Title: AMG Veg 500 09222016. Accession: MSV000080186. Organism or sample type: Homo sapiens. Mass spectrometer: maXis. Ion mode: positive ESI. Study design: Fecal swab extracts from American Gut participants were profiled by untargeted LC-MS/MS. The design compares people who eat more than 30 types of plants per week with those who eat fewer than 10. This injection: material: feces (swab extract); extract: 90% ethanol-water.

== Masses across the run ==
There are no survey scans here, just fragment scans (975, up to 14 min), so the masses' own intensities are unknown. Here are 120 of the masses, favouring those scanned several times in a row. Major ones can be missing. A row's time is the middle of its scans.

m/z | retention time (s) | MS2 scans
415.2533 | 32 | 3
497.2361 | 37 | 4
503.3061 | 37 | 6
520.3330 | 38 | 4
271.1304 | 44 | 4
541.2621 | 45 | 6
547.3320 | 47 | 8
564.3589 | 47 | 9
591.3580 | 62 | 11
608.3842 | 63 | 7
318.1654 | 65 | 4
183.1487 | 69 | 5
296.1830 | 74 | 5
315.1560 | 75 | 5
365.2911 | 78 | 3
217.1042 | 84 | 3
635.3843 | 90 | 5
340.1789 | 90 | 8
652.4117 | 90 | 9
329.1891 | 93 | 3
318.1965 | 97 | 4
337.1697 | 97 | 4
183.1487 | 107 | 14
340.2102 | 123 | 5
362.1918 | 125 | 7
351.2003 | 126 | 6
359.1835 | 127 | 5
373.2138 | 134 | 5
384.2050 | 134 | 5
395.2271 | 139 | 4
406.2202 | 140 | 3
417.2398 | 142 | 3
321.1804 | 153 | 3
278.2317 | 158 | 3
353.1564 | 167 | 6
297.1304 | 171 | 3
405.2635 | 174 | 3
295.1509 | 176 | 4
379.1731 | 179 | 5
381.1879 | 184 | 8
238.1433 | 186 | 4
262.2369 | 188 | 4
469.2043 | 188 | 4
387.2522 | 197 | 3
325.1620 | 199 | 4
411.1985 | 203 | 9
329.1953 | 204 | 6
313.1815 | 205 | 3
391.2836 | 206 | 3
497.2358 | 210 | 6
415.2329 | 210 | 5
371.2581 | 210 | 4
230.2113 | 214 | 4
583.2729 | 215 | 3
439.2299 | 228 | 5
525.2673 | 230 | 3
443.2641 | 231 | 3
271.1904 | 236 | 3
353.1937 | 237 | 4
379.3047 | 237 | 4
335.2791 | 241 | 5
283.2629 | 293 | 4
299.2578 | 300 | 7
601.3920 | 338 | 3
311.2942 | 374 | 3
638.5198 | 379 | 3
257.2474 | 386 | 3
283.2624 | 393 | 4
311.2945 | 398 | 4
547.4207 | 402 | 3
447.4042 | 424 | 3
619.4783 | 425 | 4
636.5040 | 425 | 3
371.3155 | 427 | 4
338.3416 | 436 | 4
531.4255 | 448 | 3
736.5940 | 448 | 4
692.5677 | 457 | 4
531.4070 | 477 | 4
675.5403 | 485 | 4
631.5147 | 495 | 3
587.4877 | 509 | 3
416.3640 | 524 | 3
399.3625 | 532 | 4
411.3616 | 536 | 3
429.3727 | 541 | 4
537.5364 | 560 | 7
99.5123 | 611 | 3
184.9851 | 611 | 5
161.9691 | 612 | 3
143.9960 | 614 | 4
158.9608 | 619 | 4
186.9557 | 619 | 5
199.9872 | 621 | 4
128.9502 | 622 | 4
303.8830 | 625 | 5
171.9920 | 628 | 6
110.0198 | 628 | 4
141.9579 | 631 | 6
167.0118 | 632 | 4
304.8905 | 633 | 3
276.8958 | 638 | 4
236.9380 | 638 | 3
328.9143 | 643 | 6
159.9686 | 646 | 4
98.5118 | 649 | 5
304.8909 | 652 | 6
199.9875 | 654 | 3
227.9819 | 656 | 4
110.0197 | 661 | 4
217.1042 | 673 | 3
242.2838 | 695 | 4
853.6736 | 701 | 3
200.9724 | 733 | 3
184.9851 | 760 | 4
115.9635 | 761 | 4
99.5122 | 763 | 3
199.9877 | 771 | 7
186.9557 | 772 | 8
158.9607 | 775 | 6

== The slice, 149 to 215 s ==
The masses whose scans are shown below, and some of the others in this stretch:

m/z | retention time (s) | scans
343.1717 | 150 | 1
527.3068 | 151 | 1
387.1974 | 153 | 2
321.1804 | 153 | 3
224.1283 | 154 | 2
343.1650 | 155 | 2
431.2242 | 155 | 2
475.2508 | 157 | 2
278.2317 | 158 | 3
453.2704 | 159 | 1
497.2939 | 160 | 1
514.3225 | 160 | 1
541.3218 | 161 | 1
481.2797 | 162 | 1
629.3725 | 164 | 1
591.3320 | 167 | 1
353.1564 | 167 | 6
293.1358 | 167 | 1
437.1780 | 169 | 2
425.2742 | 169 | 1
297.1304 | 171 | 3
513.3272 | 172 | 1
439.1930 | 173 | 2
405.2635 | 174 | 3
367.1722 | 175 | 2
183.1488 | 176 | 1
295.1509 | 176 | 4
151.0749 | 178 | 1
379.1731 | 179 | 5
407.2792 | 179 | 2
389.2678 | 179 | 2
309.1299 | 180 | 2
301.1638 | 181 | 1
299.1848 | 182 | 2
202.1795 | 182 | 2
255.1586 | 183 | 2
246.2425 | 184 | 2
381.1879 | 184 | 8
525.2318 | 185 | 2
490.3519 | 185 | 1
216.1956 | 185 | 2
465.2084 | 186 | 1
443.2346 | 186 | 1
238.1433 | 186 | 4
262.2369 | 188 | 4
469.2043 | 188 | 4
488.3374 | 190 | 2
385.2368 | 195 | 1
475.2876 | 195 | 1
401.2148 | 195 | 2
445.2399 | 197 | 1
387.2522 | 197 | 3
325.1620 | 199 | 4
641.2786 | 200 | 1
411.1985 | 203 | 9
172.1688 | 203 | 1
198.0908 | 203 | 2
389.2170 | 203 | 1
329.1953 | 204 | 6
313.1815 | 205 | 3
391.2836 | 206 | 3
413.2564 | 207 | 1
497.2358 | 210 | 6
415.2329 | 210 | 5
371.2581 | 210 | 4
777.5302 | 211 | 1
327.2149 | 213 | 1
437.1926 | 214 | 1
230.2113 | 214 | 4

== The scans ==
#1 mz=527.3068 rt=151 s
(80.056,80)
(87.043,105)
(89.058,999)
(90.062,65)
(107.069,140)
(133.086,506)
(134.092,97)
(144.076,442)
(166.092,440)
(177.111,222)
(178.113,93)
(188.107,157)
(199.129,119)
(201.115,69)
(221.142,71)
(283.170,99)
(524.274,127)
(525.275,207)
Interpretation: Fragments with one fitting formula: 144.076 C5H10N3O2+, 133.086 C6H13O3+.

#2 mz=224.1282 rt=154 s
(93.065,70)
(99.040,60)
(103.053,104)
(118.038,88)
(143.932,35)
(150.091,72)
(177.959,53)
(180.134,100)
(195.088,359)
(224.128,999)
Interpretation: Ion formula probably C12H18NO3+.
Fragment ions:
  103.053: C8H7+
  150.091: C9H12NO+
  195.088: C10H13NO3+•
  224.128: precursor

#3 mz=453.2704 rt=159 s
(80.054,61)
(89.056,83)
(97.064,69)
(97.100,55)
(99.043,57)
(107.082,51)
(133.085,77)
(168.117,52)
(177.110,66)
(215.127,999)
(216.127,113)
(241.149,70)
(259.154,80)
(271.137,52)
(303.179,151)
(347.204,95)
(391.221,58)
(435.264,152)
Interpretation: C21H41O10+; most likely C21H40O10 as [M+H]+. No structure assigned.
Fragment ions:
  97.064: C6H9O+
  97.100: C7H13+
  99.043: C5H7O2+
  133.085: C6H13O3+
  215.127: C11H19O4+
  259.154: C13H23O5+
  271.137: C10H23O8+
  303.179: C15H27O6+
  347.204: C17H31O7+
Possible structures for C21H40O10 [M+H]+ (probability):
  O=C(O)CCCCCCCC(=O)OCCOCCOCCOCCOCCOCCO (in silico) (0.20)
  something else (0.80)

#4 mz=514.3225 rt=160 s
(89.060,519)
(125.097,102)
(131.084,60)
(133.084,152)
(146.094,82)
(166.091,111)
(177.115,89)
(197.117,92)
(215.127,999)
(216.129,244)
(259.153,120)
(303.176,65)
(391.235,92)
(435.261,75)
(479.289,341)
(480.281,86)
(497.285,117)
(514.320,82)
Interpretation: C23H48NO11+; most likely C23H44O11 as [M+NH4]+. No structure assigned.
Fragment ions:
  89.060: C4H9O2+
  125.097: C8H13O+
  197.117: C11H17O3+
  215.127: C11H19O4+
  259.153: C13H23O5+
  480.281: C22H42NO10+
  514.320: precursor
Possible structures for C23H44O11 [M+NH4]+ (probability):
  O=C(O)CCCCCCCC(=O)OCCOCCOCCOCCOCCOCCOCCO (in silico) (0.20)
  something else (0.80)

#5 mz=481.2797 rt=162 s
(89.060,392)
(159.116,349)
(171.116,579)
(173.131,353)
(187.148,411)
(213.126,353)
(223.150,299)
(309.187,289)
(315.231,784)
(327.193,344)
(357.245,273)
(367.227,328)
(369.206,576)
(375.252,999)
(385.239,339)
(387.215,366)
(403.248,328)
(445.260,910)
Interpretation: Fragments with one fitting formula: 173.131 C13H17+, 171.116 C13H15+, 159.116 C12H15+, 89.060 C4H9O2+.

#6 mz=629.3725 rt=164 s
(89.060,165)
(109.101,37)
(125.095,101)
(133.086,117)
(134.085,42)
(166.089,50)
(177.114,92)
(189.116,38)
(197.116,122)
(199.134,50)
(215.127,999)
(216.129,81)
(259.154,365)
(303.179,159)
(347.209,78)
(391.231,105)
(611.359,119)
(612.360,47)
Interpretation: C29H57O14+; most likely C29H56O14 as [M+H]+. No structure assigned.
Fragment ions:
  89.060: C4H9O2+
  125.095: C8H13O+
  133.086: C6H13O3+
  197.116: C11H17O3+
  215.127: C11H19O4+
  259.154: C13H23O5+
  303.179: C15H27O6+
  391.231: C19H35O8+
  611.359: C29H55O13+
Possible structures for C29H56O14 [M+H]+ (probability):
  O=C(O)CCCCCCCC(=O)OCCOCCOCCOCCOCCOCCOCCOCCOCCOCCO (in silico) (0.14)
  O=C(CCCCCCCC(=O)OCCOCCOCCOCCOCCO)OCCOCCOCCOCCOCCO (in silico) (0.03)
  O=C(CCCCCCCC(=O)OCCOCCOCCOCCOCCOCCO)OCCOCCOCCOCCO (in silico) (0.03)
  something else (0.80)

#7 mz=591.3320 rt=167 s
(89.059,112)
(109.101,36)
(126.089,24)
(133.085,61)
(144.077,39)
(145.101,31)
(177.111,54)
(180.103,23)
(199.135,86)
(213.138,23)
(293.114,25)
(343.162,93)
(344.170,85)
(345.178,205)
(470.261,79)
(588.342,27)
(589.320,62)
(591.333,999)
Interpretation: Fragments with one fitting formula: 145.101 C11H13+, 109.101 C8H13+, 89.059 C4H9O2+.

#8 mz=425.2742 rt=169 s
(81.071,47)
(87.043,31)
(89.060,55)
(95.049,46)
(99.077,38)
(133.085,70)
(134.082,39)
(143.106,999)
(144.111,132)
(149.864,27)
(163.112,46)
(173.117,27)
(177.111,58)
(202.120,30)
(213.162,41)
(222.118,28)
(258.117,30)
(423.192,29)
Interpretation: C20H41O9+; most likely C20H40O9 as [M+H]+. No structure assigned.
Fragment ions:
  81.071: C6H9+
  89.060: C4H9O2+
  95.049: C6H7O+
  133.085: C6H13O3+
  143.106: C8H15O2+
  163.112: C11H15O+
  177.111: C8H17O4+

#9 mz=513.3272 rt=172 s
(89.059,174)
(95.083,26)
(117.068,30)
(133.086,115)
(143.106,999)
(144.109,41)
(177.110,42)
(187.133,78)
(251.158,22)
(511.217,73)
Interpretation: Ion formula probably C24H49O11+. This ion alone may not settle the call.
Fragment ions:
  89.059: C4H9O2+
  133.086: C6H13O3+
  143.106: C8H15O2+
  187.133: C10H19O3+

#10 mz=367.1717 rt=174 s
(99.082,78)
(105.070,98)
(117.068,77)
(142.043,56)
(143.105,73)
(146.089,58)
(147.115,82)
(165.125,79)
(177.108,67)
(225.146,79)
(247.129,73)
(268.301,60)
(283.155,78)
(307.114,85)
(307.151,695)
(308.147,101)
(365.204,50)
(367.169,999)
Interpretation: Ion formula probably C17H28NaO7+.
Fragment ions:
  105.070: C8H9+
  143.105: C8H15O2+
  165.125: C9H18NaO+
  225.146: C11H22NaO3+
  247.129: C13H20NaO3+
  307.114: C14H20NaO6+
  307.151: C15H24NaO5+
  367.169: precursor

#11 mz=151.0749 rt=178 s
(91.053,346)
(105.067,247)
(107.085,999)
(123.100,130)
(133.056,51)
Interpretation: [M+H]+ of C9H10O2; a weak lead is Hydrocinnamic acid, O=C(O)CCc1ccccc1 or something close to it.
Fragment ions:
  107.085: C8H11+
Possible structures for C9H10O2 [M+H]+ (probability):
  Hydrocinnamic acid, O=C(O)CCc1ccccc1 (0.41)
  Phenethyl formate, O=COCCc1ccccc1 (0.03)
  something else (0.56)

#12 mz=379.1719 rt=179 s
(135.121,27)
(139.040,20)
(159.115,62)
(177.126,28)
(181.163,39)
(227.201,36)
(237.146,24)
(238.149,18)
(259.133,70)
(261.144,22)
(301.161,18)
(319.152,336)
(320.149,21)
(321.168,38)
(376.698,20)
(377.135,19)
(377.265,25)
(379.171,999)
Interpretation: Ion formula probably C18H28NaO7+.
Fragment ions:
  177.126: C12H17O+
  227.201: C14H27O2+
  237.146: C12H22NaO3+
  259.133: C16H19O3+
  261.144: C14H22NaO3+
  321.168: C18H25O5+
  379.171: precursor

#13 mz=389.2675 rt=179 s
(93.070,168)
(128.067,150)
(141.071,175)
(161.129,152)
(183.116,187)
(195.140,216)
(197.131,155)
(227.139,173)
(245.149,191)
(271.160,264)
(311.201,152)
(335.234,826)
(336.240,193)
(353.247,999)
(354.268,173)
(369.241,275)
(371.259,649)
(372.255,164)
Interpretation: The ion is C24H37O4+.

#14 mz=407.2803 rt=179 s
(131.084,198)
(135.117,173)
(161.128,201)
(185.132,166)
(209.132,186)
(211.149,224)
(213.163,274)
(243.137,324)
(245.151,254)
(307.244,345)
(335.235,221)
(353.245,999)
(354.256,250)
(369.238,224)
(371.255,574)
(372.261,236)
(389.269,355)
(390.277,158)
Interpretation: Tentatively 3-alpha-7-beta-12-keto, CC(CCC(=O)O)C1CCC2C3C(O)CC4CC(O)CCC4(C)C3CC(=O)C12C (C24H38O5, [M+H]+).
Fragment ions:
  131.084: C10H11+
  135.117: C10H15+
  185.132: C14H17+
  209.132: C16H17+
  213.163: C16H21+
  335.235: C24H31O+
  353.245: C24H33O2+
  371.255: C24H35O3+
  389.269: C24H37O4+
  390.277: C24H38O4+•
Possible structures for C24H38O5 [M+H]+ (probability):
  3-alpha-7-beta-12-keto, CC(CCC(=O)O)C1CCC2C3C(O)CC4CC(O)CCC4(C)C3CC(=O)C12C (0.54)
  3alpha,12beta-Dihydroxy-11-oxo-5beta-cholan-24-oic Acid, CC(CCC(=O)O)C1CCC2C3CCC4CC(O)CCC4(C)C3C(=O)C(O)C12C (0.05)
  CC(CCC(=O)O)C1CC(=O)C2C3CCC4CC(O)CCC4(C)C3CC(O)C12C (0.04)
  something else (0.37)

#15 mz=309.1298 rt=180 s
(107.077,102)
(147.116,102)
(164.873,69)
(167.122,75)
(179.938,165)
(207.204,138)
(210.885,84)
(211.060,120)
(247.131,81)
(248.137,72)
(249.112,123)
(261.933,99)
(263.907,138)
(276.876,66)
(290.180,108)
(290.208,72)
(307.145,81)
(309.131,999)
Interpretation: Ion formula probably C14H22NaO6+. A better scan would help confirm this.

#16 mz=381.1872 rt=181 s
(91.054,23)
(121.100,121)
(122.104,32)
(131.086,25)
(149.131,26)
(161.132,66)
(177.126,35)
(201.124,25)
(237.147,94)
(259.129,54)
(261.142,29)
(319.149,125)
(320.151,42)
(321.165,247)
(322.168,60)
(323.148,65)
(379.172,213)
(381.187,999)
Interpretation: C18H30NaO7+; most likely C18H30O7 as [M+Na]+. No structure assigned.
Fragment ions:
  91.054: C7H7+
  121.100: C9H13+
  161.132: C12H17+
  177.126: C12H17O+
  201.124: C12H18NaO+
  237.147: C14H21O3+
  259.129: C14H20NaO3+
  319.149: C16H24NaO5+
  321.165: C16H26NaO5+
  381.187: precursor
Possible structures for C18H30O7 [M+Na]+ (probability):
  2-[6-(2,4-diacetyloxybutyl)-3-methyloxan-2-yl]ethyl acetate, CC(=O)OCCC(CC1CCC(C)C(CCOC(C)=O)O1)OC(C)=O (0.16)
  something else (0.84)

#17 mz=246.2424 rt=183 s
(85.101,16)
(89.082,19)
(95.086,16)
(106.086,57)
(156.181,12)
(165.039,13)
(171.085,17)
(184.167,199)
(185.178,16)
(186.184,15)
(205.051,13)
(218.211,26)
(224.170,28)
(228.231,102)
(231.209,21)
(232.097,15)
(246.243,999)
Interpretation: The ion is C14H32NO2+. A better scan would help confirm this.

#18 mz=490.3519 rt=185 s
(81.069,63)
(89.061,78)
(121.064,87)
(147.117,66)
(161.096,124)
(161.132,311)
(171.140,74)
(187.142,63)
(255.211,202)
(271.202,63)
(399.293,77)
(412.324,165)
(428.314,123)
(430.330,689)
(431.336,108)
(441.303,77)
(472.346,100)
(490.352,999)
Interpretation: The ion is C29H48NO5+.
Fragment ions:
  81.069: C6H9+
  121.064: C8H9O+
  147.117: C11H15+
  161.096: C11H13O+
  161.132: C12H17+
  255.211: C19H27+
  428.314: C27H42NO3+
  430.330: C27H44NO3+
  431.336: C27H45NO3+•
  490.352: precursor
Possible structures for C29H47NO5 [M+H]+ (probability):
  CC(=O)OC1CC2C3CCC4C(=O)C(O)CCC4(C)C3CCC2(C)C1C(C)C1NCC(C)CC1O (0.14)
  something else (0.86)

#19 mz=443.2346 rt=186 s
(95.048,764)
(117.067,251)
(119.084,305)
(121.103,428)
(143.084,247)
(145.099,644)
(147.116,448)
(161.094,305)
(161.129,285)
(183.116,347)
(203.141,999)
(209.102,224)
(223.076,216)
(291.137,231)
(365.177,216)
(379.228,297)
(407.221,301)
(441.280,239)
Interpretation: Fragments with one fitting formula: 147.116 C11H15+.

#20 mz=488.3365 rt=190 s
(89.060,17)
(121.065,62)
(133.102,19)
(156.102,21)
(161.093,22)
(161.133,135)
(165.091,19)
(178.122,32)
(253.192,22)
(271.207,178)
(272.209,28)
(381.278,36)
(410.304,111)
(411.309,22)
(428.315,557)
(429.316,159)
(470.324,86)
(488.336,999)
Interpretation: C29H46NO5+; most likely C29H45NO5 as [M+H]+. No structure assigned.
Fragment ions:
  121.065: C8H9O+
  178.122: C11H16NO+
  381.278: C26H37O2+
  410.304: C27H40NO2+
  428.315: C27H42NO3+
  470.324: C29H44NO4+
  488.336: precursor

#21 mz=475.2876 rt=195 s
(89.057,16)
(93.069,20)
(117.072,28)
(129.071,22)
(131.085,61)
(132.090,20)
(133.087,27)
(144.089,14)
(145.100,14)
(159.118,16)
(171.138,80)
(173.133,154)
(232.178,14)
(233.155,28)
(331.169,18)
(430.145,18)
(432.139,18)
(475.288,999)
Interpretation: Fragments with one fitting formula: 145.100 C11H13+, 131.085 C10H11+.

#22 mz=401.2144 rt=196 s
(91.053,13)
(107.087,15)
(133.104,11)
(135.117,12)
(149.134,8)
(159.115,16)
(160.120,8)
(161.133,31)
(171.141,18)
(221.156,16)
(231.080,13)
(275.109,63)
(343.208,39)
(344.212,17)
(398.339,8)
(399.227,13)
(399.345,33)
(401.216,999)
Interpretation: Fragments with one fitting formula: 135.117 C10H15+, 91.053 C7H7+.

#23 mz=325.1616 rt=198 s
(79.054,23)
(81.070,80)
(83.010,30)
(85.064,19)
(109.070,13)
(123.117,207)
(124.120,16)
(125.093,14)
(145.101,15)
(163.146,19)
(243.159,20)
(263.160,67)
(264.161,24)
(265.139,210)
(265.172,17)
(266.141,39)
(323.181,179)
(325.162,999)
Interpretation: C15H26NaO6+; most likely C15H26O6 as [M+Na]+. No structure assigned.
Fragment ions:
  79.054: C6H7+
  81.070: C6H9+
  83.010: C2H4NaO2+
  85.064: C5H9O+
  123.117: C9H15+
  125.093: C6H14NaO+
  145.101: C11H13+
  243.159: C13H23O4+
  263.160: C14H24NaO3+
  265.139: C13H22NaO4+
  325.162: precursor
Possible structures for C15H26O6 [M+Na]+ (probability):
  2,2-bis(acetyloxymethyl)heptyl acetate, CCCCCC(COC(C)=O)(COC(C)=O)COC(C)=O (0.08)
  (3,6-diacetyloxy-2,4-dimethylheptyl) acetate, CC(=O)OCC(C)C(OC(C)=O)C(C)CC(C)OC(C)=O (0.08)
  something else (0.84)

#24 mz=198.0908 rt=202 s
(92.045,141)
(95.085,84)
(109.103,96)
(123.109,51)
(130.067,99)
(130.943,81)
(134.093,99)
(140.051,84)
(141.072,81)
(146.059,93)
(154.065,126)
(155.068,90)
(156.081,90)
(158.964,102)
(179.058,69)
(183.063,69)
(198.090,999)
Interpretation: Ion formula probably C13H12NO+. A better scan would help confirm this.

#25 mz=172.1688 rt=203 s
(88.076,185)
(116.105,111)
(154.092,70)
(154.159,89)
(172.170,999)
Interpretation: C10H22NO+; most likely C10H21NO as [M+H]+. No structure assigned.
Fragment ions:
  88.076: C4H10NO+
  154.159: C10H20N+
  172.170: precursor
Possible structures for C10H21NO [M+H]+ (probability):
  Decanamide, CCCCCCCCCC(N)=O (0.41)
  CCCCCC(=O)NCC(C)C (0.03)
  something else (0.56)

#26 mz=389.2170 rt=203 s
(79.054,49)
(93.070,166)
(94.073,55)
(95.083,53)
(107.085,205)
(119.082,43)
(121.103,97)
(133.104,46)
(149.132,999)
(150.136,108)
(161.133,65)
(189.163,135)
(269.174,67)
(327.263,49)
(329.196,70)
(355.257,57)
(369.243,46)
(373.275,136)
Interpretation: C19H33O8+; most likely C19H32O8 as [M+H]+. No structure assigned. Likely class: Carboxylic acids and derivatives.
Fragment ions:
  79.054: C6H7+
  93.070: C7H9+
  107.085: C8H11+
  149.132: C11H17+
  189.163: C14H21+
  269.174: C15H25O4+
  329.196: C17H29O6+

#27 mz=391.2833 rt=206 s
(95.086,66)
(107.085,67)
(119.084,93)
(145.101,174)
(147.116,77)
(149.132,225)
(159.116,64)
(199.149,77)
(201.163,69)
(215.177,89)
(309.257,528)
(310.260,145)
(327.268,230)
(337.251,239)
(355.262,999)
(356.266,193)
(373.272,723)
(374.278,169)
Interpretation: Level 3: C24H38O4 | [M+H]+ | 12-Ketolithocholic acid or isomer | CC(CCC(=O)O)C1CCC2C3CCC4CC(O)CCC4(C)C3CC(=O)C12C.
Fragment ions:
  95.086: C7H11+
  107.085: C8H11+
  145.101: C11H13+
  147.116: C11H15+
  149.132: C11H17+
  159.116: C12H15+
  201.163: C15H21+
  309.257: C23H33+
  327.268: C23H35O+
  337.251: C24H33O+
  355.262: C24H35O2+
  373.272: C24H37O3+

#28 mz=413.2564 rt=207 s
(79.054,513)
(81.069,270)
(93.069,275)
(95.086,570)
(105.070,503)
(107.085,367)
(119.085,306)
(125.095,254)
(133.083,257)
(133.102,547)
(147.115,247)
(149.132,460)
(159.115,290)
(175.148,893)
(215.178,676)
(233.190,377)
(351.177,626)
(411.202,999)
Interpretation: Fragments with one fitting formula: 149.132 C11H17+, 119.085 C9H11+, 107.085 C8H11+, 105.070 C8H9+, 95.086 C7H11+, 93.069 C7H9+, 81.069 C6H9+, 79.054 C6H7+.

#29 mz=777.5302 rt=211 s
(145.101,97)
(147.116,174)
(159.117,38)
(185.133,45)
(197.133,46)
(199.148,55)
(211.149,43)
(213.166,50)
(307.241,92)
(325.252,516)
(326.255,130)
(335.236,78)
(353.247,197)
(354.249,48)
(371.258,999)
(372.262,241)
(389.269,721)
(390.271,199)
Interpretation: The ion is C48H73O8+. Likely class: Steroids and steroid derivatives.
Fragment ions:
  145.101: C11H13+
  147.116: C11H15+
  199.148: C15H19+
  307.241: C23H31+
  325.252: C23H33O+
  335.236: C24H31O+
  353.247: C24H33O2+
  371.258: C24H35O3+
  389.269: C24H37O4+

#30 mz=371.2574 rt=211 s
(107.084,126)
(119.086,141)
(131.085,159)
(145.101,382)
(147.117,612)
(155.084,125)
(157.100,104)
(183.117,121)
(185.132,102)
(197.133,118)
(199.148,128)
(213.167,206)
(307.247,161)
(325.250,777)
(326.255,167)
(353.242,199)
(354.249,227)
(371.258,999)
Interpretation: The ion is C24H35O3+.
Fragment ions:
  107.084: C8H11+
  119.086: C9H11+
  131.085: C10H11+
  145.101: C11H13+
  147.117: C11H15+
  157.100: C12H13+
  183.117: C14H15+
  185.132: C14H17+
  197.133: C15H17+
  325.250: C23H33O+
  371.258: precursor

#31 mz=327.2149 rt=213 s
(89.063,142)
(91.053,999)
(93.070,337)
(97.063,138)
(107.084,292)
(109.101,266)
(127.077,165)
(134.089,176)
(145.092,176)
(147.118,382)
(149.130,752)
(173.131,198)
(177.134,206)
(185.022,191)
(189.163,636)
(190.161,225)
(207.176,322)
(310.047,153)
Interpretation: Fragments with one fitting formula: 173.131 C13H17+, 109.101 C8H13+, 107.084 C8H11+, 93.070 C7H9+, 91.053 C7H7+.

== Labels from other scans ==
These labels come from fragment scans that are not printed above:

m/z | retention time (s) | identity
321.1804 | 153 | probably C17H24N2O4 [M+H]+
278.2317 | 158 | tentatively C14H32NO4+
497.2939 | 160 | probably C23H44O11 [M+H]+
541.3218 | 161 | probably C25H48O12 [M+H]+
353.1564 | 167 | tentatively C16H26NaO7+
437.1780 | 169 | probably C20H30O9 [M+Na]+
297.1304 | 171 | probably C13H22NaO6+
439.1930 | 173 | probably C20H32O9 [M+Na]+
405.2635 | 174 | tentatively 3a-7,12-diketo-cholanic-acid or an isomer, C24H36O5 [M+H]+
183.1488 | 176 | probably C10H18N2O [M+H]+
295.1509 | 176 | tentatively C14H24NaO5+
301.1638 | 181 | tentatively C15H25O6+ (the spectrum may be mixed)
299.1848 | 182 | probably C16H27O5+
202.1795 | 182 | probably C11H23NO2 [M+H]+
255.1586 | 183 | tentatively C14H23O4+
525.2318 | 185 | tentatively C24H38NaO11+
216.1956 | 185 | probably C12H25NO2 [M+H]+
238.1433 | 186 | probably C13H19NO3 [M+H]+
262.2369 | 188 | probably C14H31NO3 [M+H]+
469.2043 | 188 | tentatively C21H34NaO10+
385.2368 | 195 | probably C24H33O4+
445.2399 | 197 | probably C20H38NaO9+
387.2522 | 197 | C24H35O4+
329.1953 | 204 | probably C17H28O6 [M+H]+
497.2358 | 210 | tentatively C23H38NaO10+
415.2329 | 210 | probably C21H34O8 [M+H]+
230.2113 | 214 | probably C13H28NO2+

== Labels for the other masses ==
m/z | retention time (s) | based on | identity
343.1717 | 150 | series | probably an ethoxylated polymer, one of a series with steps of C2H4O
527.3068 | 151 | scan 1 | unlabelled
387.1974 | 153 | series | probably an ethoxylated polymer, one of a series with steps of C2H4O
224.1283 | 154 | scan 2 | tentatively C12H18NO3+
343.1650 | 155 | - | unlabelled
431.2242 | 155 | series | probably an ethoxylated polymer, one of a series with steps of C2H4O
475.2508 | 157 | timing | probably [M+Na]+ of the molecule that gives 453.2704 (C21H40O10)
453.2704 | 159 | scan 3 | probably C21H40O10 [M+H]+
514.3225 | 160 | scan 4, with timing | probably [M+NH4]+ of the molecule that gives 497.2939 (C23H44O11)
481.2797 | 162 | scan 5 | unlabelled
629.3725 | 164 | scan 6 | probably C29H56O14 [M+H]+
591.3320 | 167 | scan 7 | unlabelled
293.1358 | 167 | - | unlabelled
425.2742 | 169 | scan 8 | probably C20H40O9 [M+H]+
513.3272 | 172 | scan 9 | tentatively C24H49O11+
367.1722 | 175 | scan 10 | tentatively C17H28NaO7+
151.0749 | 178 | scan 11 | tentatively Hydrocinnamic acid or an isomer, C9H10O2 [M+H]+
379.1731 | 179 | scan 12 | tentatively C18H28NaO7+
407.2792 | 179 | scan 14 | tentatively 3-alpha-7-beta-12-keto, C24H38O5 [M+H]+
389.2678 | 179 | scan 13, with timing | probably [M+H-H2O]+ of the molecule that gives 407.2792 (tentatively 3-alpha-7-beta-12-keto)
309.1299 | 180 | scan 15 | tentatively C14H22NaO6+
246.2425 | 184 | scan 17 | probably C14H32NO2+
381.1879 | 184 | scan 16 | probably C18H30O7 [M+Na]+
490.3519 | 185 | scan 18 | C29H48NO5+
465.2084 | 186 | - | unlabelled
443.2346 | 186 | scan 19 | unlabelled
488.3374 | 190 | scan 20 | probably C29H45NO5 [M+H]+
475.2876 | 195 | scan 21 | unlabelled
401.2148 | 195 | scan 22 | unlabelled
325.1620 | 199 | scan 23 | probably C15H26O6 [M+Na]+
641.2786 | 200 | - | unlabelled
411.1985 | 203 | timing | probably [M+Na]+ of the molecule that gives 389.2170 (C19H32O8)
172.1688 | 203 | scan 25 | probably C10H21NO [M+H]+
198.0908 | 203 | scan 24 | tentatively C13H12NO+
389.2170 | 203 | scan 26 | probably C19H32O8 [M+H]+
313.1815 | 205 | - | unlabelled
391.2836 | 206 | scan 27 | tentatively 12-Ketolithocholic acid or an isomer, C24H38O4 [M+H]+
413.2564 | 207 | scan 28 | unlabelled
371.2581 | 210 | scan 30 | C24H35O3+
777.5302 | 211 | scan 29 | C48H73O8+
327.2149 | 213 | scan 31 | unlabelled
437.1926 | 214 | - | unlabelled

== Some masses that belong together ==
- At 159 s, 2 masses probably come from one molecule, C21H40O10: 453.2704 [M+H]+ and 475.2508 [M+Na]+.
- At 160 s, 2 masses probably come from one molecule, C23H44O11: 497.2939 [M+H]+ and 514.3225 [M+NH4]+.
- At 179 s, 2 masses probably come from one molecule, tentatively 3-alpha-7-beta-12-keto (C24H38O5): 407.2792 [M+H]+ and 389.2678 [M+H-H2O]+.
- At 203 s, 2 masses probably come from one molecule, C19H32O8: 389.2170 [M+H]+ and 411.1985 [M+Na]+.